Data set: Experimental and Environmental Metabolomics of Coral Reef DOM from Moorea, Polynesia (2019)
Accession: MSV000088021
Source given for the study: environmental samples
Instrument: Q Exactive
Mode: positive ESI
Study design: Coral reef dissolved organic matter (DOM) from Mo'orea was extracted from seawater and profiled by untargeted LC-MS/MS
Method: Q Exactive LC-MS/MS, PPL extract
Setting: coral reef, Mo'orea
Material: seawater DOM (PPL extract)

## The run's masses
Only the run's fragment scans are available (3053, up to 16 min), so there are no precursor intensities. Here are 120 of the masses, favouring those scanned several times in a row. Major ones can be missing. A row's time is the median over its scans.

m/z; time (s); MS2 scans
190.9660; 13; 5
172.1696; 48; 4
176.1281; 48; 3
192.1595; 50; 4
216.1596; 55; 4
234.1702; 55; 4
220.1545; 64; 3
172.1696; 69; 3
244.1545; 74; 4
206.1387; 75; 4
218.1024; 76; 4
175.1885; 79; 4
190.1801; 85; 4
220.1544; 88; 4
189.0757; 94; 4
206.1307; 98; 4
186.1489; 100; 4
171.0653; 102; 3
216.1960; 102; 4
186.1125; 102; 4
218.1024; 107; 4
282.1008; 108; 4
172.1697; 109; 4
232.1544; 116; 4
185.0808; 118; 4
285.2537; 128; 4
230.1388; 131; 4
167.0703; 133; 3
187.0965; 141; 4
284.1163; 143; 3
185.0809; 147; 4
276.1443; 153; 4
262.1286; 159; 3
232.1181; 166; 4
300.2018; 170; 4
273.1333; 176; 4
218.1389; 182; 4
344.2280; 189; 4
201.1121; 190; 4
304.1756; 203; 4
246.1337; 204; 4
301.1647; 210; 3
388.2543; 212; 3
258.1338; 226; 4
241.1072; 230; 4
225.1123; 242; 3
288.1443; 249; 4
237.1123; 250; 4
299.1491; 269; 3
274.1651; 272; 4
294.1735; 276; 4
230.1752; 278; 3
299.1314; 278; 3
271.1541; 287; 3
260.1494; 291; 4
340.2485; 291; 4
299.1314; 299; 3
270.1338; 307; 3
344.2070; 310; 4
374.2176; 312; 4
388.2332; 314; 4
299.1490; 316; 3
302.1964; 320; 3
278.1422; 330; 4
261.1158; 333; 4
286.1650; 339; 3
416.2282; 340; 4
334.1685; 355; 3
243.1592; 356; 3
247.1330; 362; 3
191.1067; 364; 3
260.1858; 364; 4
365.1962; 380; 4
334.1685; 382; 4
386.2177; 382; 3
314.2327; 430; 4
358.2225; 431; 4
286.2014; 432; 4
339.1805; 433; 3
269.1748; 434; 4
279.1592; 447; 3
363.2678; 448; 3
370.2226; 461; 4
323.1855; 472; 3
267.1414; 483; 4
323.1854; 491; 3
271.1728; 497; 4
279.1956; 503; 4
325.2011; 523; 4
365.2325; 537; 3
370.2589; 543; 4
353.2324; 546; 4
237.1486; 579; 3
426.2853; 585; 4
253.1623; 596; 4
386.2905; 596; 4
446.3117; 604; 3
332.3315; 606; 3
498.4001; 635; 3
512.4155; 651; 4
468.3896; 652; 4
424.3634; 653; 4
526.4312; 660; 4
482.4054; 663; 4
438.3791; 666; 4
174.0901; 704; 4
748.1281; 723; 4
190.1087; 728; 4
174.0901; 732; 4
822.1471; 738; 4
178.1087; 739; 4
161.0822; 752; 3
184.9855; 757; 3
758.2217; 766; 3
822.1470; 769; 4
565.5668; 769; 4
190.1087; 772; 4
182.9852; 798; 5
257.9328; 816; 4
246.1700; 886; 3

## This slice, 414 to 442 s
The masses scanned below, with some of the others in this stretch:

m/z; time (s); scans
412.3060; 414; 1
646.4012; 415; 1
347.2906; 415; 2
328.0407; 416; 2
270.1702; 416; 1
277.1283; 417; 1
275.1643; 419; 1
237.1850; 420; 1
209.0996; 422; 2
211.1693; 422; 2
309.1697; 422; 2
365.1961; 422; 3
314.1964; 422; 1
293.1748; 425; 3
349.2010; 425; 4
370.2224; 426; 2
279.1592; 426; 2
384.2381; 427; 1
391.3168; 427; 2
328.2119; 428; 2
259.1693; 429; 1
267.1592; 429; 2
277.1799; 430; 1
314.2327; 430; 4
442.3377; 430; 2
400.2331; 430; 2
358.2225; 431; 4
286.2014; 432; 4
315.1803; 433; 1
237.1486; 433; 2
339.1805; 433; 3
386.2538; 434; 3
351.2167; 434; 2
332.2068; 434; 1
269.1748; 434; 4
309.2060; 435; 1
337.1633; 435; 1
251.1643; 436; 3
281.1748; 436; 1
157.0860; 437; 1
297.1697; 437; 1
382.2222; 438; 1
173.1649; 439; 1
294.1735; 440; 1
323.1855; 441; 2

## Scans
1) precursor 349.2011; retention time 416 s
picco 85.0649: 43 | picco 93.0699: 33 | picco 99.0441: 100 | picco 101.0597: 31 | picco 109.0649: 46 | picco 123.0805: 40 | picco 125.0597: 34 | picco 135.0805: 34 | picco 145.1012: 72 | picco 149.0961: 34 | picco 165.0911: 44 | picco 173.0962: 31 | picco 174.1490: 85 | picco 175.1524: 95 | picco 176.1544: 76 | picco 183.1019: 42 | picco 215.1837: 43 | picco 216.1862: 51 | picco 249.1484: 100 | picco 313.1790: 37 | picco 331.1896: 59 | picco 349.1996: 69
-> Ion formula C20H29O5+; adduct and structure open. Estimated probability 1.00.
Peak assignments: 349.1996 C20H29O5+ precursor; 331.1896 C20H27O4+ loss of H2O; 313.1790 C20H25O3+ loss of 2 H2O; 249.1484 C15H21O3+; 183.1019 C10H15O3+; 173.0962 C12H13O+; 165.0911 C10H13O2+; 145.1012 C11H13+; 125.0597 C7H9O2+; 109.0649 C7H9O+; 101.0597 C5H9O2+; 99.0441 C5H7O2+; 93.0699 C7H9+; 85.0649 C5H9O+

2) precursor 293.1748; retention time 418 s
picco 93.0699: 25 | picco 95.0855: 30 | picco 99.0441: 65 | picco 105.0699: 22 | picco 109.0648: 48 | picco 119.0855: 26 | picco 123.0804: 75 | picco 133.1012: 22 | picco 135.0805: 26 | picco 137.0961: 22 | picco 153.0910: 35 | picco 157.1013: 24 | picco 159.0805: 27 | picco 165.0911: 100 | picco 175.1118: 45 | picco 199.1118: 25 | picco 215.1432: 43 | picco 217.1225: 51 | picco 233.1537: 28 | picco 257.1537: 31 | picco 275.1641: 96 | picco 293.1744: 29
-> Ion formula C17H25O4+; adduct and structure open. Estimated probability 1.00.
Peak assignments: 293.1744 C17H25O4+ precursor; 275.1641 C17H23O3+ loss of H2O; 257.1537 C17H21O2+ loss of 2 H2O; 233.1537 C15H21O2+ loss of C2H4O2; 217.1225 C14H17O2+ loss of C3H8O2; 215.1432 C15H19O+ loss of C2H6O3; 199.1118 C14H15O+; 175.1118 C12H15O+; 165.0911 C10H13O2+; 159.0805 C11H11O+; 157.1013 C12H13+; 153.0910 C9H13O2+; 137.0961 C9H13O+; 119.0855 C9H11+; 109.0648 C7H9O+; 105.0699 C8H9+; 99.0441 C5H7O2+; 95.0855 C7H11+; 93.0699 C7H9+

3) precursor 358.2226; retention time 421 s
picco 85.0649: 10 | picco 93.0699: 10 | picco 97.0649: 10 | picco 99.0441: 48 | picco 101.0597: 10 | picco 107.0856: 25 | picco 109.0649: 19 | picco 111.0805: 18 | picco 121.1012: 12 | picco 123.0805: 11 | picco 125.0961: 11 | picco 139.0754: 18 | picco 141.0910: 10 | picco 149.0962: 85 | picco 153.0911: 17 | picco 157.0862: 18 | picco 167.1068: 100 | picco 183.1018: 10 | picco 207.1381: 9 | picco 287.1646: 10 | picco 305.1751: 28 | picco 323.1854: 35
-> Likely formula C18H28O6 ([M+NH4]+, ion C18H32NO6+). Estimated probability 0.99.
Peak assignments: 323.1854 C18H27O5+ loss of H2O + NH3; 305.1751 C18H25O4+ loss of 2 H2O + NH3; 287.1646 C18H23O3+; 207.1381 C13H19O2+; 183.1018 C10H15O3+; 167.1068 C10H15O2+; 157.0862 C8H13O3+; 153.0911 C9H13O2+; 141.0910 C8H13O2+; 139.0754 C8H11O2+; 125.0961 C8H13O+; 111.0805 C7H11O+; 109.0649 C7H9O+; 107.0856 C8H11+; 101.0597 C5H9O2+; 99.0441 C5H7O2+; 97.0649 C6H9O+; 93.0699 C7H9+; 85.0649 C5H9O+

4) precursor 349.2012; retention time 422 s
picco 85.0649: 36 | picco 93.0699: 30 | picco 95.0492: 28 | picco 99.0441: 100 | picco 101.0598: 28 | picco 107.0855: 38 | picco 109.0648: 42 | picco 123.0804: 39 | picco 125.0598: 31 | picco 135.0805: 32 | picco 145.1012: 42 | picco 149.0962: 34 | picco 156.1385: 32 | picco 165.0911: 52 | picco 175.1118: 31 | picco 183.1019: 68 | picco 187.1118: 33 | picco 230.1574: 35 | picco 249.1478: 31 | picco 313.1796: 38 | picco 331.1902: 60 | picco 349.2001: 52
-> Ion formula C20H29O5+; adduct and structure open. Estimated probability 0.99.
Peak assignments: 349.2001 C20H29O5+ precursor; 331.1902 C20H27O4+ loss of H2O; 313.1796 C20H25O3+ loss of 2 H2O; 249.1478 C15H21O3+; 187.1118 C13H15O+; 183.1019 C10H15O3+; 175.1118 C12H15O+; 165.0911 C10H13O2+; 145.1012 C11H13+; 125.0598 C7H9O2+; 109.0648 C7H9O+; 107.0855 C8H11+; 101.0598 C5H9O2+; 99.0441 C5H7O2+; 95.0492 C6H7O+; 93.0699 C7H9+; 85.0649 C5H9O+

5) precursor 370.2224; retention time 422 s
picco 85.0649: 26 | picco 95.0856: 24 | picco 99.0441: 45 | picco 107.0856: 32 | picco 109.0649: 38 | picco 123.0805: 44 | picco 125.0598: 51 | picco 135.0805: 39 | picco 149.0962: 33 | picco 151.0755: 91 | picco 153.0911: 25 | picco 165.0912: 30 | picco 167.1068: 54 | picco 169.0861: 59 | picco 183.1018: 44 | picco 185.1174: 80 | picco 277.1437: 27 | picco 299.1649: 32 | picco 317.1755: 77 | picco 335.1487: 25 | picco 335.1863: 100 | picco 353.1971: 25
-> Ion formula C19H32NO6+; adduct and structure open. Estimated probability 1.00.
Peak assignments: 353.1971 C19H29O6+ loss of NH3; 335.1863 C19H27O5+ loss of H2O + NH3; 317.1755 C19H25O4+ loss of 2 H2O + NH3; 299.1649 C19H23O3+; 277.1437 C16H21O4+; 185.1174 C10H17O3+; 183.1018 C10H15O3+; 169.0861 C9H13O3+; 167.1068 C10H15O2+; 165.0912 C10H13O2+; 153.0911 C9H13O2+; 151.0755 C9H11O2+; 125.0598 C7H9O2+; 109.0649 C7H9O+; 107.0856 C8H11+; 99.0441 C5H7O2+; 95.0856 C7H11+; 85.0649 C5H9O+

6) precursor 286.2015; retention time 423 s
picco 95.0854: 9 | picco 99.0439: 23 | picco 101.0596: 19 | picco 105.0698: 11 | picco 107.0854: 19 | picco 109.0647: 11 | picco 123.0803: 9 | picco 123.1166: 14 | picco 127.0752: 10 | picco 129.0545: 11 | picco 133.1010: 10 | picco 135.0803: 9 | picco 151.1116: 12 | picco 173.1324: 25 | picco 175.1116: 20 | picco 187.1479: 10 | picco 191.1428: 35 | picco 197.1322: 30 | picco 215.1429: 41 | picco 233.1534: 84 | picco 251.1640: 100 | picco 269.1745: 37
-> Likely formula C15H24O4 ([M+NH4]+, ion C15H28NO4+). Estimated probability 0.98.
Peak assignments: 269.1745 C15H25O4+ loss of NH3; 251.1640 C15H23O3+ loss of H2O + NH3; 233.1534 C15H21O2+ loss of 2 H2O + NH3; 215.1429 C15H19O+; 197.1322 C15H17+; 191.1428 C13H19O+; 187.1479 C14H19+; 175.1116 C12H15O+; 173.1324 C13H17+; 151.1116 C10H15O+; 129.0545 C6H9O3+; 127.0752 C7H11O2+; 123.1166 C9H15+; 109.0647 C7H9O+; 107.0854 C8H11+; 105.0698 C8H9+; 101.0596 C5H9O2+; 99.0439 C5H7O2+; 95.0854 C7H11+

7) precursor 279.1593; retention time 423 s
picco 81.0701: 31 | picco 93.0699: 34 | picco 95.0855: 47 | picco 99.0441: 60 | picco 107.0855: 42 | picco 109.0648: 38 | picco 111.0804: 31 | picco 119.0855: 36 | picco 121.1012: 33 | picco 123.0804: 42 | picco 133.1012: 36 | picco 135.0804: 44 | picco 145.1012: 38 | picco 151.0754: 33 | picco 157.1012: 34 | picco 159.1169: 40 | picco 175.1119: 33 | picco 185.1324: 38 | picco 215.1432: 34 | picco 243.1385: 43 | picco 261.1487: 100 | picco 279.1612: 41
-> Ion formula C16H23O4+; adduct and structure open. Estimated probability 1.00.
Peak assignments: 279.1612 C16H23O4+ precursor; 261.1487 C16H21O3+ loss of H2O; 243.1385 C16H19O2+ loss of 2 H2O; 215.1432 C15H19O+ loss of CH2O2 + H2O; 185.1324 C14H17+ loss of C2H6O4; 175.1119 C12H15O+; 159.1169 C12H15+; 157.1012 C12H13+; 151.0754 C9H11O2+; 145.1012 C11H13+; 119.0855 C9H11+; 111.0804 C7H11O+; 109.0648 C7H9O+; 107.0855 C8H11+; 99.0441 C5H7O2+; 95.0855 C7H11+; 93.0699 C7H9+; 81.0701 C6H9+

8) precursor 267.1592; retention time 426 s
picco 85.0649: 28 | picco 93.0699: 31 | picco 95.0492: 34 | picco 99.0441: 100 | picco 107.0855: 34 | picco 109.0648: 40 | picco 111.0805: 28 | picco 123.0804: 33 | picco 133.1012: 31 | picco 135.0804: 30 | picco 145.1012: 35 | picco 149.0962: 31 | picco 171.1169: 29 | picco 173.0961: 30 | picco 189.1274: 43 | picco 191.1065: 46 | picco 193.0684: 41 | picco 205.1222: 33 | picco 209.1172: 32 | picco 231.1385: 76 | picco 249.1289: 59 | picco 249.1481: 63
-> Ion formula C15H23O4+; adduct and structure open. Estimated probability 1.00.
Peak assignments: 249.1481 C15H21O3+ loss of H2O; 231.1385 C15H19O2+ loss of 2 H2O; 209.1172 C12H17O3+ loss of C3H6O; 205.1222 C13H17O2+ loss of C2H6O2; 191.1065 C12H15O2+ loss of C3H8O2; 189.1274 C13H17O+ loss of C2H6O3; 173.0961 C12H13O+; 171.1169 C13H15+; 145.1012 C11H13+; 111.0805 C7H11O+; 109.0648 C7H9O+; 107.0855 C8H11+; 99.0441 C5H7O2+; 95.0492 C6H7O+; 93.0699 C7H9+; 85.0649 C5H9O+

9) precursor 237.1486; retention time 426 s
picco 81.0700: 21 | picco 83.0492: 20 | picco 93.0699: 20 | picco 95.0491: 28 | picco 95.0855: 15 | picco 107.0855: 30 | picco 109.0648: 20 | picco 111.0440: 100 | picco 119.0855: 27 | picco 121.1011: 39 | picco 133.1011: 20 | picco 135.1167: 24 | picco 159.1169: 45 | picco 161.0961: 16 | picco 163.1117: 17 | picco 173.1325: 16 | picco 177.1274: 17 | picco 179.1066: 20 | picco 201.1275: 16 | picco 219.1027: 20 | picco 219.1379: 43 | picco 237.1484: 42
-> Likely formula C14H20O3 ([M+H]+, ion C14H21O3+). Estimated probability 0.87.
Peak assignments: 237.1484 C14H21O3+ precursor; 219.1379 C14H19O2+ loss of H2O; 201.1275 C14H17O+ loss of 2 H2O; 179.1066 C11H15O2+ loss of C3H6O; 177.1274 C12H17O+ loss of C2H4O2; 173.1325 C13H17+ loss of CH2O2 + H2O; 163.1117 C11H15O+ loss of C3H6O2; 161.0961 C11H13O+ loss of C3H8O2; 159.1169 C12H15+ loss of C2H6O3; 135.1167 C10H15+; 119.0855 C9H11+; 111.0440 C6H7O2+; 109.0648 C7H9O+; 107.0855 C8H11+; 95.0855 C7H11+; 95.0491 C6H7O+; 93.0699 C7H9+; 83.0492 C5H7O+; 81.0700 C6H9+

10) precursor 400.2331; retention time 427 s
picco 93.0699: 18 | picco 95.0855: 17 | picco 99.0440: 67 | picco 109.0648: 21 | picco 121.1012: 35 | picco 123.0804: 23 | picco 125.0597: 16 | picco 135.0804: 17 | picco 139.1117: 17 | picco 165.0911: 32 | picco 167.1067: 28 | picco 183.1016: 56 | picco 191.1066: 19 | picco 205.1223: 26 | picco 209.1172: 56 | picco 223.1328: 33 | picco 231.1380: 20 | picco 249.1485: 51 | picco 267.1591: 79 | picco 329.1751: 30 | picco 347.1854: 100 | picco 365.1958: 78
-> Likely formula C20H30O7 ([M+NH4]+, ion C20H34NO7+). Estimated probability 0.97.
Peak assignments: 365.1958 C20H29O6+ loss of H2O + NH3; 347.1854 C20H27O5+ loss of 2 H2O + NH3; 329.1751 C20H25O4+; 267.1591 C15H23O4+; 249.1485 C15H21O3+; 223.1328 C13H19O3+; 209.1172 C12H17O3+; 205.1223 C13H17O2+; 191.1066 C12H15O2+; 183.1016 C10H15O3+; 167.1067 C10H15O2+; 165.0911 C10H13O2+; 139.1117 C9H15O+; 125.0597 C7H9O2+; 109.0648 C7H9O+; 99.0440 C5H7O2+; 95.0855 C7H11+; 93.0699 C7H9+

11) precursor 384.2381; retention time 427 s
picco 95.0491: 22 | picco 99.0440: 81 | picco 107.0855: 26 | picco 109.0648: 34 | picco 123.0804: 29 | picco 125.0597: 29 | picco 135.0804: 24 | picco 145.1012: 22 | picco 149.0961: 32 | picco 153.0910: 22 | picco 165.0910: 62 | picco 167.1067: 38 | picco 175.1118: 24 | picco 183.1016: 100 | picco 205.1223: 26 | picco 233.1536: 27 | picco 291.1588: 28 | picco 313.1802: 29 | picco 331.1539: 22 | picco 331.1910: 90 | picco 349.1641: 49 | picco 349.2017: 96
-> Likely formula C20H30O6 ([M+NH4]+, ion C20H34NO6+). Estimated probability 0.96.
Peak assignments: 349.2017 C20H29O5+ loss of H2O + NH3; 331.1910 C20H27O4+ loss of 2 H2O + NH3; 313.1802 C20H25O3+; 291.1588 C17H23O4+; 233.1536 C15H21O2+; 205.1223 C13H17O2+; 183.1016 C10H15O3+; 175.1118 C12H15O+; 167.1067 C10H15O2+; 165.0910 C10H13O2+; 153.0910 C9H13O2+; 145.1012 C11H13+; 125.0597 C7H9O2+; 109.0648 C7H9O+; 107.0855 C8H11+; 99.0440 C5H7O2+; 95.0491 C6H7O+

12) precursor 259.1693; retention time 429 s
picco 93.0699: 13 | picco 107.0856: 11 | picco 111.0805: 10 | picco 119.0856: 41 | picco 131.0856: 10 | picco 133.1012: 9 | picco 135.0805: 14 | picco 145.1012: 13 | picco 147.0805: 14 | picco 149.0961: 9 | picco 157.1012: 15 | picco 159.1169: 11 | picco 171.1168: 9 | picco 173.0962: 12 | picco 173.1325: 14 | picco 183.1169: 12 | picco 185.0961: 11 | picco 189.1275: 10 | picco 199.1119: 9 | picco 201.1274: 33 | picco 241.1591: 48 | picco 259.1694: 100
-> Ion formula C17H23O2+; adduct and structure open. Estimated probability 1.00.
Peak assignments: 259.1694 C17H23O2+ precursor; 241.1591 C17H21O+ loss of H2O; 201.1274 C14H17O+ loss of C3H6O; 199.1119 C14H15O+ loss of C3H8O; 189.1275 C13H17O+ loss of C4H6O; 185.0961 C13H13O+ loss of C4H10O; 183.1169 C14H15+ loss of C3H8O2; 173.1325 C13H17+ loss of C4H6O2; 173.0962 C12H13O+ loss of C5H10O; 171.1168 C13H15+ loss of C4H8O2; 159.1169 C12H15+; 157.1012 C12H13+; 147.0805 C10H11O+; 145.1012 C11H13+; 131.0856 C10H11+; 119.0856 C9H11+; 111.0805 C7H11O+; 107.0856 C8H11+; 93.0699 C7H9+

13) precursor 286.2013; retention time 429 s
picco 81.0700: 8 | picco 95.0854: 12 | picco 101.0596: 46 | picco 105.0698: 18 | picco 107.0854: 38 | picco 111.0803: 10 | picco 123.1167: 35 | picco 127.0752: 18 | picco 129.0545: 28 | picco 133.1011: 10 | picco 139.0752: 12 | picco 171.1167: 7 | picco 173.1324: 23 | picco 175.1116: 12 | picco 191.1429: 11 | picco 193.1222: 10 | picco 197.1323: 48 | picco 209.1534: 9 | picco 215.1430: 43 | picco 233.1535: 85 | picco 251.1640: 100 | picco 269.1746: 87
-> Ion formula C15H28NO4+; adduct and structure open. Estimated probability 1.00.
Peak assignments: 269.1746 C15H25O4+ loss of NH3; 251.1640 C15H23O3+ loss of H2O + NH3; 233.1535 C15H21O2+ loss of 2 H2O + NH3; 215.1430 C15H19O+; 209.1534 C13H21O2+ loss of C2H7NO2; 197.1323 C15H17+; 193.1222 C12H17O2+; 191.1429 C13H19O+; 175.1116 C12H15O+; 173.1324 C13H17+; 171.1167 C13H15+; 139.0752 C8H11O2+; 129.0545 C6H9O3+; 127.0752 C7H11O2+; 123.1167 C9H15+; 111.0803 C7H11O+; 107.0854 C8H11+; 105.0698 C8H9+; 101.0596 C5H9O2+; 95.0854 C7H11+; 81.0700 C6H9+

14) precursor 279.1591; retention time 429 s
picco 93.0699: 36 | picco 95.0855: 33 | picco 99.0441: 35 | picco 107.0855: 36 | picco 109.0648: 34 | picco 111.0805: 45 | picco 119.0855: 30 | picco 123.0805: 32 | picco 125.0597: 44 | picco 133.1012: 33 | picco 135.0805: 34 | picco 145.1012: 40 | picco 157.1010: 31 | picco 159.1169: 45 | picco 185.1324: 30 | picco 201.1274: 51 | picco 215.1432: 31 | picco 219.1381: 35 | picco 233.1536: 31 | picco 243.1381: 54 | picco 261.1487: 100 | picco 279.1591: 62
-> Ion formula C16H23O4+; adduct and structure open. Estimated probability 1.00.
Peak assignments: 279.1591 C16H23O4+ precursor; 261.1487 C16H21O3+ loss of H2O; 243.1381 C16H19O2+ loss of 2 H2O; 233.1536 C15H21O2+ loss of CH2O2; 219.1381 C14H19O2+ loss of C2H4O2; 215.1432 C15H19O+ loss of CH2O2 + H2O; 201.1274 C14H17O+ loss of C2H6O3; 185.1324 C14H17+ loss of C2H6O4; 159.1169 C12H15+; 157.1010 C12H13+; 145.1012 C11H13+; 125.0597 C7H9O2+; 119.0855 C9H11+; 111.0805 C7H11O+; 109.0648 C7H9O+; 107.0855 C8H11+; 99.0441 C5H7O2+; 95.0855 C7H11+; 93.0699 C7H9+

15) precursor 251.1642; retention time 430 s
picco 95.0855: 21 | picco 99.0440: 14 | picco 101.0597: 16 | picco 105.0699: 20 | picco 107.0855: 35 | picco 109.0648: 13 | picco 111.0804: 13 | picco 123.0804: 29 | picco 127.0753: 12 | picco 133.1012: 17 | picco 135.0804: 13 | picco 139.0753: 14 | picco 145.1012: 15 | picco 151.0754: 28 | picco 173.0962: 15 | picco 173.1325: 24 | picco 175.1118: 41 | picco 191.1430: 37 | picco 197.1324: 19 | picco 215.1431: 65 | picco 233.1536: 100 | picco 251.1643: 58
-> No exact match. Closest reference: 7-methylidene-10-oxo-4-propan-2-ylundec-5-enoic acid, C=C(C=CC(CCC(=O)O)C(C)C)CCC(C)=O ([M+H]+ 253.1798), shifted by -2.0157 (-H2). Likely C15H22O3, observed as [M+H]+. The formula is firmer than the structure.
Peak assignments: 251.1643 C15H23O3+ precursor; 233.1536 C15H21O2+ loss of H2O; 215.1431 C15H19O+ loss of 2 H2O; 197.1324 C15H17+ loss of 3 H2O; 191.1430 C13H19O+ loss of C2H4O2; 175.1118 C12H15O+ loss of C3H8O2; 173.1325 C13H17+ loss of C2H6O3; 173.0962 C12H13O+; 151.0754 C9H11O2+; 145.1012 C11H13+; 139.0753 C8H11O2+; 127.0753 C7H11O2+; 111.0804 C7H11O+; 109.0648 C7H9O+; 107.0855 C8H11+; 105.0699 C8H9+; 101.0597 C5H9O2+; 99.0440 C5H7O2+; 95.0855 C7H11+

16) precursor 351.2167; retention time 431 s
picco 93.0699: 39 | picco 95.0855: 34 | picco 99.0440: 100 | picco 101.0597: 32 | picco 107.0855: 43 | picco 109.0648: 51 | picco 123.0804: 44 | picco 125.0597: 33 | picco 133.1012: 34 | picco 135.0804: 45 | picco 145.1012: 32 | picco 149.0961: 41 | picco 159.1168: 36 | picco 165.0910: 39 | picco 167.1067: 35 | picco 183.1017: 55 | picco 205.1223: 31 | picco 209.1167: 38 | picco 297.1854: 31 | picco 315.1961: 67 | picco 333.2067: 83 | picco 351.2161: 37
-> Ion formula C20H31O5+; adduct and structure open. Estimated probability 1.00.
Peak assignments: 351.2161 C20H31O5+ precursor; 333.2067 C20H29O4+ loss of H2O; 315.1961 C20H27O3+ loss of 2 H2O; 297.1854 C20H25O2+ loss of 3 H2O; 209.1167 C12H17O3+; 205.1223 C13H17O2+; 183.1017 C10H15O3+; 167.1067 C10H15O2+; 165.0910 C10H13O2+; 159.1168 C12H15+; 145.1012 C11H13+; 125.0597 C7H9O2+; 109.0648 C7H9O+; 107.0855 C8H11+; 101.0597 C5H9O2+; 99.0440 C5H7O2+; 95.0855 C7H11+; 93.0699 C7H9+

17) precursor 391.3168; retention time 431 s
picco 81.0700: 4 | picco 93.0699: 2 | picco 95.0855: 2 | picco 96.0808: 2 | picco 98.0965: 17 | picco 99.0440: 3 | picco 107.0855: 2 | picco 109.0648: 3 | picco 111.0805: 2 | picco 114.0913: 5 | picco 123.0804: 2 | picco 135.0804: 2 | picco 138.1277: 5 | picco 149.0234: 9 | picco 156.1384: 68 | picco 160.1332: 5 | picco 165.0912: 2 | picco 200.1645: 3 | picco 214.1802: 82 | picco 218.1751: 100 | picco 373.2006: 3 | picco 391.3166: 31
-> Tentative formulas, best first: C20H43N2O5+, score 0.65. If C20H43N2O5+: assigned product ions: 218.1751 C11H24NO3+, 214.1802 C12H24NO2+, 160.1332 C8H18NO2+, 156.1384 C9H18NO+, 138.1277 C9H16N+, 114.0913 C6H12NO+, 98.0965 C6H12N+, 81.0700 C6H9+.

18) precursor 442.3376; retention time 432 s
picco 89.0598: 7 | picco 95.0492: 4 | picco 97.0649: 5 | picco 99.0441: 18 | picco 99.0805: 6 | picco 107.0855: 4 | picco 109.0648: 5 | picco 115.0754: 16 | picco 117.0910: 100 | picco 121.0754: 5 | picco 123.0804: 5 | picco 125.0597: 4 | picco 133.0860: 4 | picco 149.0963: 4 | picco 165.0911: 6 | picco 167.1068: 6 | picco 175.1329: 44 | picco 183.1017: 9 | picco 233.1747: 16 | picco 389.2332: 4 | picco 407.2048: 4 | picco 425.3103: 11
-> [M+NH4]+ of C21H44O8; probably PPG (7), CC(O)COC(C)COC(C)COC(C)COC(C)COC(C)COC(C)CO or a near isomer. Estimated probability 0.78. Class: Organooxygen compounds.
Chance of each structure for C21H44O8 [M+NH4]+: PPG (7), CC(O)COC(C)COC(C)COC(C)COC(C)COC(C)COC(C)CO 43%; OCCCOCCCOCCCOCCCOCCCOCCCOCCCO 10%; CC(O)COCC(C)OCC(C)OCC(C)OCC(C)OCC(C)OCC(C)O 7%; other 40%
Peak assignments: 425.3103 C21H45O8+ loss of NH3; 233.1747 C12H25O4+; 183.1017 C10H15O3+; 175.1329 C9H19O3+; 167.1068 C10H15O2+; 165.0911 C10H13O2+; 117.0910 C6H13O2+; 115.0754 C6H11O2+; 109.0648 C7H9O+; 99.0805 C6H11O+; 99.0441 C5H7O2+; 97.0649 C6H9O+; 89.0598 C4H9O2+

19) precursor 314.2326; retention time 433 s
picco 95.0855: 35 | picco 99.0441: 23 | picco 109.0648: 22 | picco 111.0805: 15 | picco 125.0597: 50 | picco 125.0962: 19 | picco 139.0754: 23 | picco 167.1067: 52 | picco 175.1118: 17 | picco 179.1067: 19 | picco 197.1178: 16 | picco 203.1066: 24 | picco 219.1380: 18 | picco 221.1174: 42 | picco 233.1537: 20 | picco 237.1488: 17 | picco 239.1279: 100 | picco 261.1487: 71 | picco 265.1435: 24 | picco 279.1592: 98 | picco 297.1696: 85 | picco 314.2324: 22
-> Tentative composition C17H32NO4+. This scan alone may not settle the call. Some main peaks are unassigned, so the spectrum may be mixed.

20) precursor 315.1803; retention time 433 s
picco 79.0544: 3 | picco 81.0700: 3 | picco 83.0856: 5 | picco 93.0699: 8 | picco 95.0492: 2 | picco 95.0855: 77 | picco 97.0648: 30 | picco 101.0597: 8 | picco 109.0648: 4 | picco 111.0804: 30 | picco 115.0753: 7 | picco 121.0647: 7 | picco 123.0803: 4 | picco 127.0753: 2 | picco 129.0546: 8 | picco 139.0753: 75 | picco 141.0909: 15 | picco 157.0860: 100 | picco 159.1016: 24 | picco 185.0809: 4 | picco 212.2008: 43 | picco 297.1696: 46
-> Ion formula C16H27O6+; adduct and structure open. Estimated probability 1.00.
Peak assignments: 297.1696 C16H25O5+ loss of H2O; 159.1016 C8H15O3+; 157.0860 C8H13O3+; 141.0909 C8H13O2+; 139.0753 C8H11O2+; 129.0546 C6H9O3+; 121.0647 C8H9O+; 115.0753 C6H11O2+; 111.0804 C7H11O+; 109.0648 C7H9O+; 101.0597 C5H9O2+; 97.0648 C6H9O+; 95.0855 C7H11+; 93.0699 C7H9+; 83.0856 C6H11+

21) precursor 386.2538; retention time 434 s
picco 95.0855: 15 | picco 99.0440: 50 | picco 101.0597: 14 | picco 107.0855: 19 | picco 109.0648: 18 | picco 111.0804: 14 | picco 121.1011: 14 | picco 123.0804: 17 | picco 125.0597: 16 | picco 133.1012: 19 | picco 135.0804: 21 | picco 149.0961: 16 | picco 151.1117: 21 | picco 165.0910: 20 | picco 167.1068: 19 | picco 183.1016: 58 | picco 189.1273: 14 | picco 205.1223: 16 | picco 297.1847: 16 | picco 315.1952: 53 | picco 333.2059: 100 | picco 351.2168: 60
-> Tentative composition C20H36NO6+. Estimated probability 0.85.
Peak assignments: 351.2168 C20H31O5+ loss of H2O + NH3; 333.2059 C20H29O4+ loss of 2 H2O + NH3; 315.1952 C20H27O3+; 297.1847 C20H25O2+; 205.1223 C13H17O2+; 189.1273 C13H17O+; 183.1016 C10H15O3+; 167.1068 C10H15O2+; 165.0910 C10H13O2+; 151.1117 C10H15O+; 125.0597 C7H9O2+; 111.0804 C7H11O+; 109.0648 C7H9O+; 107.0855 C8H11+; 101.0597 C5H9O2+; 99.0440 C5H7O2+; 95.0855 C7H11+

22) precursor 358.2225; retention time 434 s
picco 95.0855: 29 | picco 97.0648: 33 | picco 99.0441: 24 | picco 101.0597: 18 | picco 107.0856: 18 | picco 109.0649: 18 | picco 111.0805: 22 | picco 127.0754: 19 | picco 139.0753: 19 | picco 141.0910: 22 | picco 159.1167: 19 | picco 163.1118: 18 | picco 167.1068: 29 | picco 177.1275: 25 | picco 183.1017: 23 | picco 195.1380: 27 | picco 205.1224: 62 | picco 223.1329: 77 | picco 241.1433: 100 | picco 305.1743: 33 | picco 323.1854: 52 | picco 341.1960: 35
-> Likely formula C18H28O6 ([M+NH4]+, ion C18H32NO6+). Estimated probability 0.99.
Peak assignments: 341.1960 C18H29O6+ loss of NH3; 323.1854 C18H27O5+ loss of H2O + NH3; 305.1743 C18H25O4+ loss of 2 H2O + NH3; 241.1433 C13H21O4+; 223.1329 C13H19O3+; 195.1380 C12H19O2+; 183.1017 C10H15O3+; 177.1275 C12H17O+; 167.1068 C10H15O2+; 163.1118 C11H15O+; 159.1167 C12H15+; 141.0910 C8H13O2+; 139.0753 C8H11O2+; 127.0754 C7H11O2+; 111.0805 C7H11O+; 109.0649 C7H9O+; 107.0856 C8H11+; 101.0597 C5H9O2+; 99.0441 C5H7O2+; 97.0648 C6H9O+; 95.0855 C7H11+

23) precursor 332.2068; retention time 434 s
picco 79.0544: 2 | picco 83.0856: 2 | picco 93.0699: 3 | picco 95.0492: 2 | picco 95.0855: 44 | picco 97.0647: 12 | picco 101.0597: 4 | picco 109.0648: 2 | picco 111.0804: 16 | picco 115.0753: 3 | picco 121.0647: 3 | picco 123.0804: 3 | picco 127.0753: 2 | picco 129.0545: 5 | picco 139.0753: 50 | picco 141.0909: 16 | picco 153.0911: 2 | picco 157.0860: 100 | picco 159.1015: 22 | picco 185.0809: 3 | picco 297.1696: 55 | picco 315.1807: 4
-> Likely formula C16H26O6 ([M+NH4]+, ion C16H30NO6+). Estimated probability 0.99.
Peak assignments: 297.1696 C16H25O5+ loss of H2O + NH3; 159.1015 C8H15O3+; 157.0860 C8H13O3+; 141.0909 C8H13O2+; 139.0753 C8H11O2+; 129.0545 C6H9O3+; 111.0804 C7H11O+; 97.0647 C6H9O+; 95.0855 C7H11+

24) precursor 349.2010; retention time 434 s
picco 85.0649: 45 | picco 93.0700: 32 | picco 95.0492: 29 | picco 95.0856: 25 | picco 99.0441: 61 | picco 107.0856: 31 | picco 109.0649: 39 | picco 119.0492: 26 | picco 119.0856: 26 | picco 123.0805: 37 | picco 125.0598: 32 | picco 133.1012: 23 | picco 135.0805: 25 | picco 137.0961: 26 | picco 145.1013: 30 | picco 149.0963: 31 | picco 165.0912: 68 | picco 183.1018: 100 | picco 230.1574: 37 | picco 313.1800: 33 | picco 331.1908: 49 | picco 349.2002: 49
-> Ion formula C20H29O5+; adduct and structure open. Estimated probability 0.99.
Peak assignments: 349.2002 C20H29O5+ precursor; 331.1908 C20H27O4+ loss of H2O; 313.1800 C20H25O3+ loss of 2 H2O; 183.1018 C10H15O3+; 165.0912 C10H13O2+; 145.1013 C11H13+; 137.0961 C9H13O+; 125.0598 C7H9O2+; 119.0856 C9H11+; 119.0492 C8H7O+; 109.0649 C7H9O+; 107.0856 C8H11+; 99.0441 C5H7O2+; 95.0856 C7H11+; 95.0492 C6H7O+; 93.0700 C7H9+; 85.0649 C5H9O+

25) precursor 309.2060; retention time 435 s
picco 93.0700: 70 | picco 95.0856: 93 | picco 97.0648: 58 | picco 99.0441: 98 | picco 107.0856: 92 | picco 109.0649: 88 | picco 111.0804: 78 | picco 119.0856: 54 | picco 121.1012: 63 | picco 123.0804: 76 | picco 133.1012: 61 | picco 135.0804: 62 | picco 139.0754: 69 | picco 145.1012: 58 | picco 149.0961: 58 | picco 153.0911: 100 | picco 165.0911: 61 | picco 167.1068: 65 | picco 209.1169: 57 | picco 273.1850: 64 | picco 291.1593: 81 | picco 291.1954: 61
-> Ion formula C18H29O4+; adduct and structure open. Estimated probability 1.00.
Peak assignments: 291.1954 C18H27O3+ loss of H2O; 273.1850 C18H25O2+ loss of 2 H2O; 209.1169 C12H17O3+; 167.1068 C10H15O2+; 165.0911 C10H13O2+; 153.0911 C9H13O2+; 145.1012 C11H13+; 139.0754 C8H11O2+; 119.0856 C9H11+; 111.0804 C7H11O+; 109.0649 C7H9O+; 107.0856 C8H11+; 99.0441 C5H7O2+; 97.0648 C6H9O+; 95.0856 C7H11+; 93.0700 C7H9+

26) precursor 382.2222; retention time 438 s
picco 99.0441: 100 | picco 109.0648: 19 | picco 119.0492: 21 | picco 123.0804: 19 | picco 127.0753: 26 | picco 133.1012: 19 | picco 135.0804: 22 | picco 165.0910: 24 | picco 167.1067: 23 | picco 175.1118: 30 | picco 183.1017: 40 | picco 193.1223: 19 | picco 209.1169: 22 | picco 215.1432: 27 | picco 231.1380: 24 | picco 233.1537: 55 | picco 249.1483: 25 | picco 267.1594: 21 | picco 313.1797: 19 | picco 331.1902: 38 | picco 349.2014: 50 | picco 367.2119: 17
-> Tentative composition C20H32NO6+. Estimated probability 0.82.
Peak assignments: 267.1594 C15H23O4+; 249.1483 C15H21O3+; 233.1537 C15H21O2+; 231.1380 C15H19O2+; 215.1432 C15H19O+; 209.1169 C12H17O3+; 193.1223 C12H17O2+; 183.1017 C10H15O3+; 175.1118 C12H15O+; 167.1067 C10H15O2+; 165.0910 C10H13O2+; 127.0753 C7H11O2+; 119.0492 C8H7O+; 109.0648 C7H9O+; 99.0441 C5H7O2+

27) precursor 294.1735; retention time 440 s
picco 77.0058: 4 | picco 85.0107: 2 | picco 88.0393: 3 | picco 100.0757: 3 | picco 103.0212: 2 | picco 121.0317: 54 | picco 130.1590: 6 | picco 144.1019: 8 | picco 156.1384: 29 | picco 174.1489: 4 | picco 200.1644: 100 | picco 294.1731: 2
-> Likely formula C13H27NO4S ([M+H]+, ion C13H28NO4S+). Estimated probability 0.85.
Peak assignments: 294.1731 C13H28NO4S+ precursor; 200.1644 C11H22NO2+ loss of C2H6O2S; 174.1489 C9H20NO2+; 156.1384 C9H18NO+; 144.1019 C7H14NO2+; 130.1590 C8H20N+; 121.0317 C4H9O2S+; 77.0058 C2H5OS+

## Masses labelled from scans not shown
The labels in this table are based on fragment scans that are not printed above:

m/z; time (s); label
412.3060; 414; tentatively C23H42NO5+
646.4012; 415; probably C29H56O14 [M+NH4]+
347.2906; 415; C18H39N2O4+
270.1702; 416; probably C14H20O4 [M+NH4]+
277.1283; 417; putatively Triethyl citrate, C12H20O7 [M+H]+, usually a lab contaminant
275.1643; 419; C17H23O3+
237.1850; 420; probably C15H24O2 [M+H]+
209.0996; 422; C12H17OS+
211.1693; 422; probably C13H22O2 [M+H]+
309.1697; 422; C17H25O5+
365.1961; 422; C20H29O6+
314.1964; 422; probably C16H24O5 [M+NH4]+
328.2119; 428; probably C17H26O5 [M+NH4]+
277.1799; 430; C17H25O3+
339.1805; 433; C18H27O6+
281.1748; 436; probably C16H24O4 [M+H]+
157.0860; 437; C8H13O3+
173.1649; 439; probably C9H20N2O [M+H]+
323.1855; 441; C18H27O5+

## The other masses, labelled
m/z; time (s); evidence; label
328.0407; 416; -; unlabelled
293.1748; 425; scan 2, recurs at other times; C17H25O4+ (perhaps background, or a peak's tail)
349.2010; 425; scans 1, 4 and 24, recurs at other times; C20H29O5+ (perhaps background, or a peak's tail)
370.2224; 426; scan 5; C19H32NO6+
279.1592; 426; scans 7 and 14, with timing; probably [M+H-H2O]+ of the molecule that gives 314.1964 (C16H24O5)
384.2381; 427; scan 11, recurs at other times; probably C20H30O6 [M+NH4]+ (perhaps background, or a peak's tail)
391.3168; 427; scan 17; unlabelled
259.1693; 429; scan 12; C17H23O2+
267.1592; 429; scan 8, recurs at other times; C15H23O4+ (perhaps background, or a peak's tail)
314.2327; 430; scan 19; tentatively C17H32NO4+ (the spectrum may be mixed)
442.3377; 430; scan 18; likely PPG (7) or an isomer, C21H44O8 [M+NH4]+, usually a lab contaminant
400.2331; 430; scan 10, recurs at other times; probably C20H30O7 [M+NH4]+ (perhaps background, or a peak's tail)
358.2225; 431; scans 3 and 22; probably C18H28O6 [M+NH4]+
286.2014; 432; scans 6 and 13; probably C15H24O4 [M+NH4]+
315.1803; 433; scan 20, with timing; probably [M+H]+ of the molecule that gives 332.2068 (C16H26O6)
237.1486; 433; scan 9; probably C14H20O3 [M+H]+
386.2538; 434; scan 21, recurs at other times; tentatively C20H36NO6+ (perhaps background, or a peak's tail)
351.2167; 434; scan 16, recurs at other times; C20H31O5+ (perhaps background, or a peak's tail)
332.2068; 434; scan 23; probably C16H26O6 [M+NH4]+
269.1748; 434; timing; probably [M+H]+ of the molecule that gives 286.2014 (C15H24O4)
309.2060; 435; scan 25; C18H29O4+
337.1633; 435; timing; probably [M+Na]+ of the molecule that gives 332.2068 (C16H26O6)
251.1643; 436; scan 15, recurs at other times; probably C15H22O3 [M+H]+ (perhaps background, or a peak's tail)
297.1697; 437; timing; probably [M+H-H2O]+ of the molecule that gives 332.2068 (C16H26O6)
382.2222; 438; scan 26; tentatively C20H32NO6+
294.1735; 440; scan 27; probably C13H27NO4S [M+H]+

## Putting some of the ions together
- At 422 s, 2 masses probably come from one molecule, C16H24O5: 314.1964 [M+NH4]+ and 279.1592 [M+H-H2O]+.
- At 432 s, 2 masses probably come from one molecule, C15H24O4: 286.2014 [M+NH4]+ and 269.1748 [M+H]+.
- At 434 s, 4 masses probably come from one molecule, C16H26O6: 332.2068 [M+NH4]+, 315.1803 [M+H]+, 337.1633 [M+Na]+ and 297.1697 [M+H-H2O]+.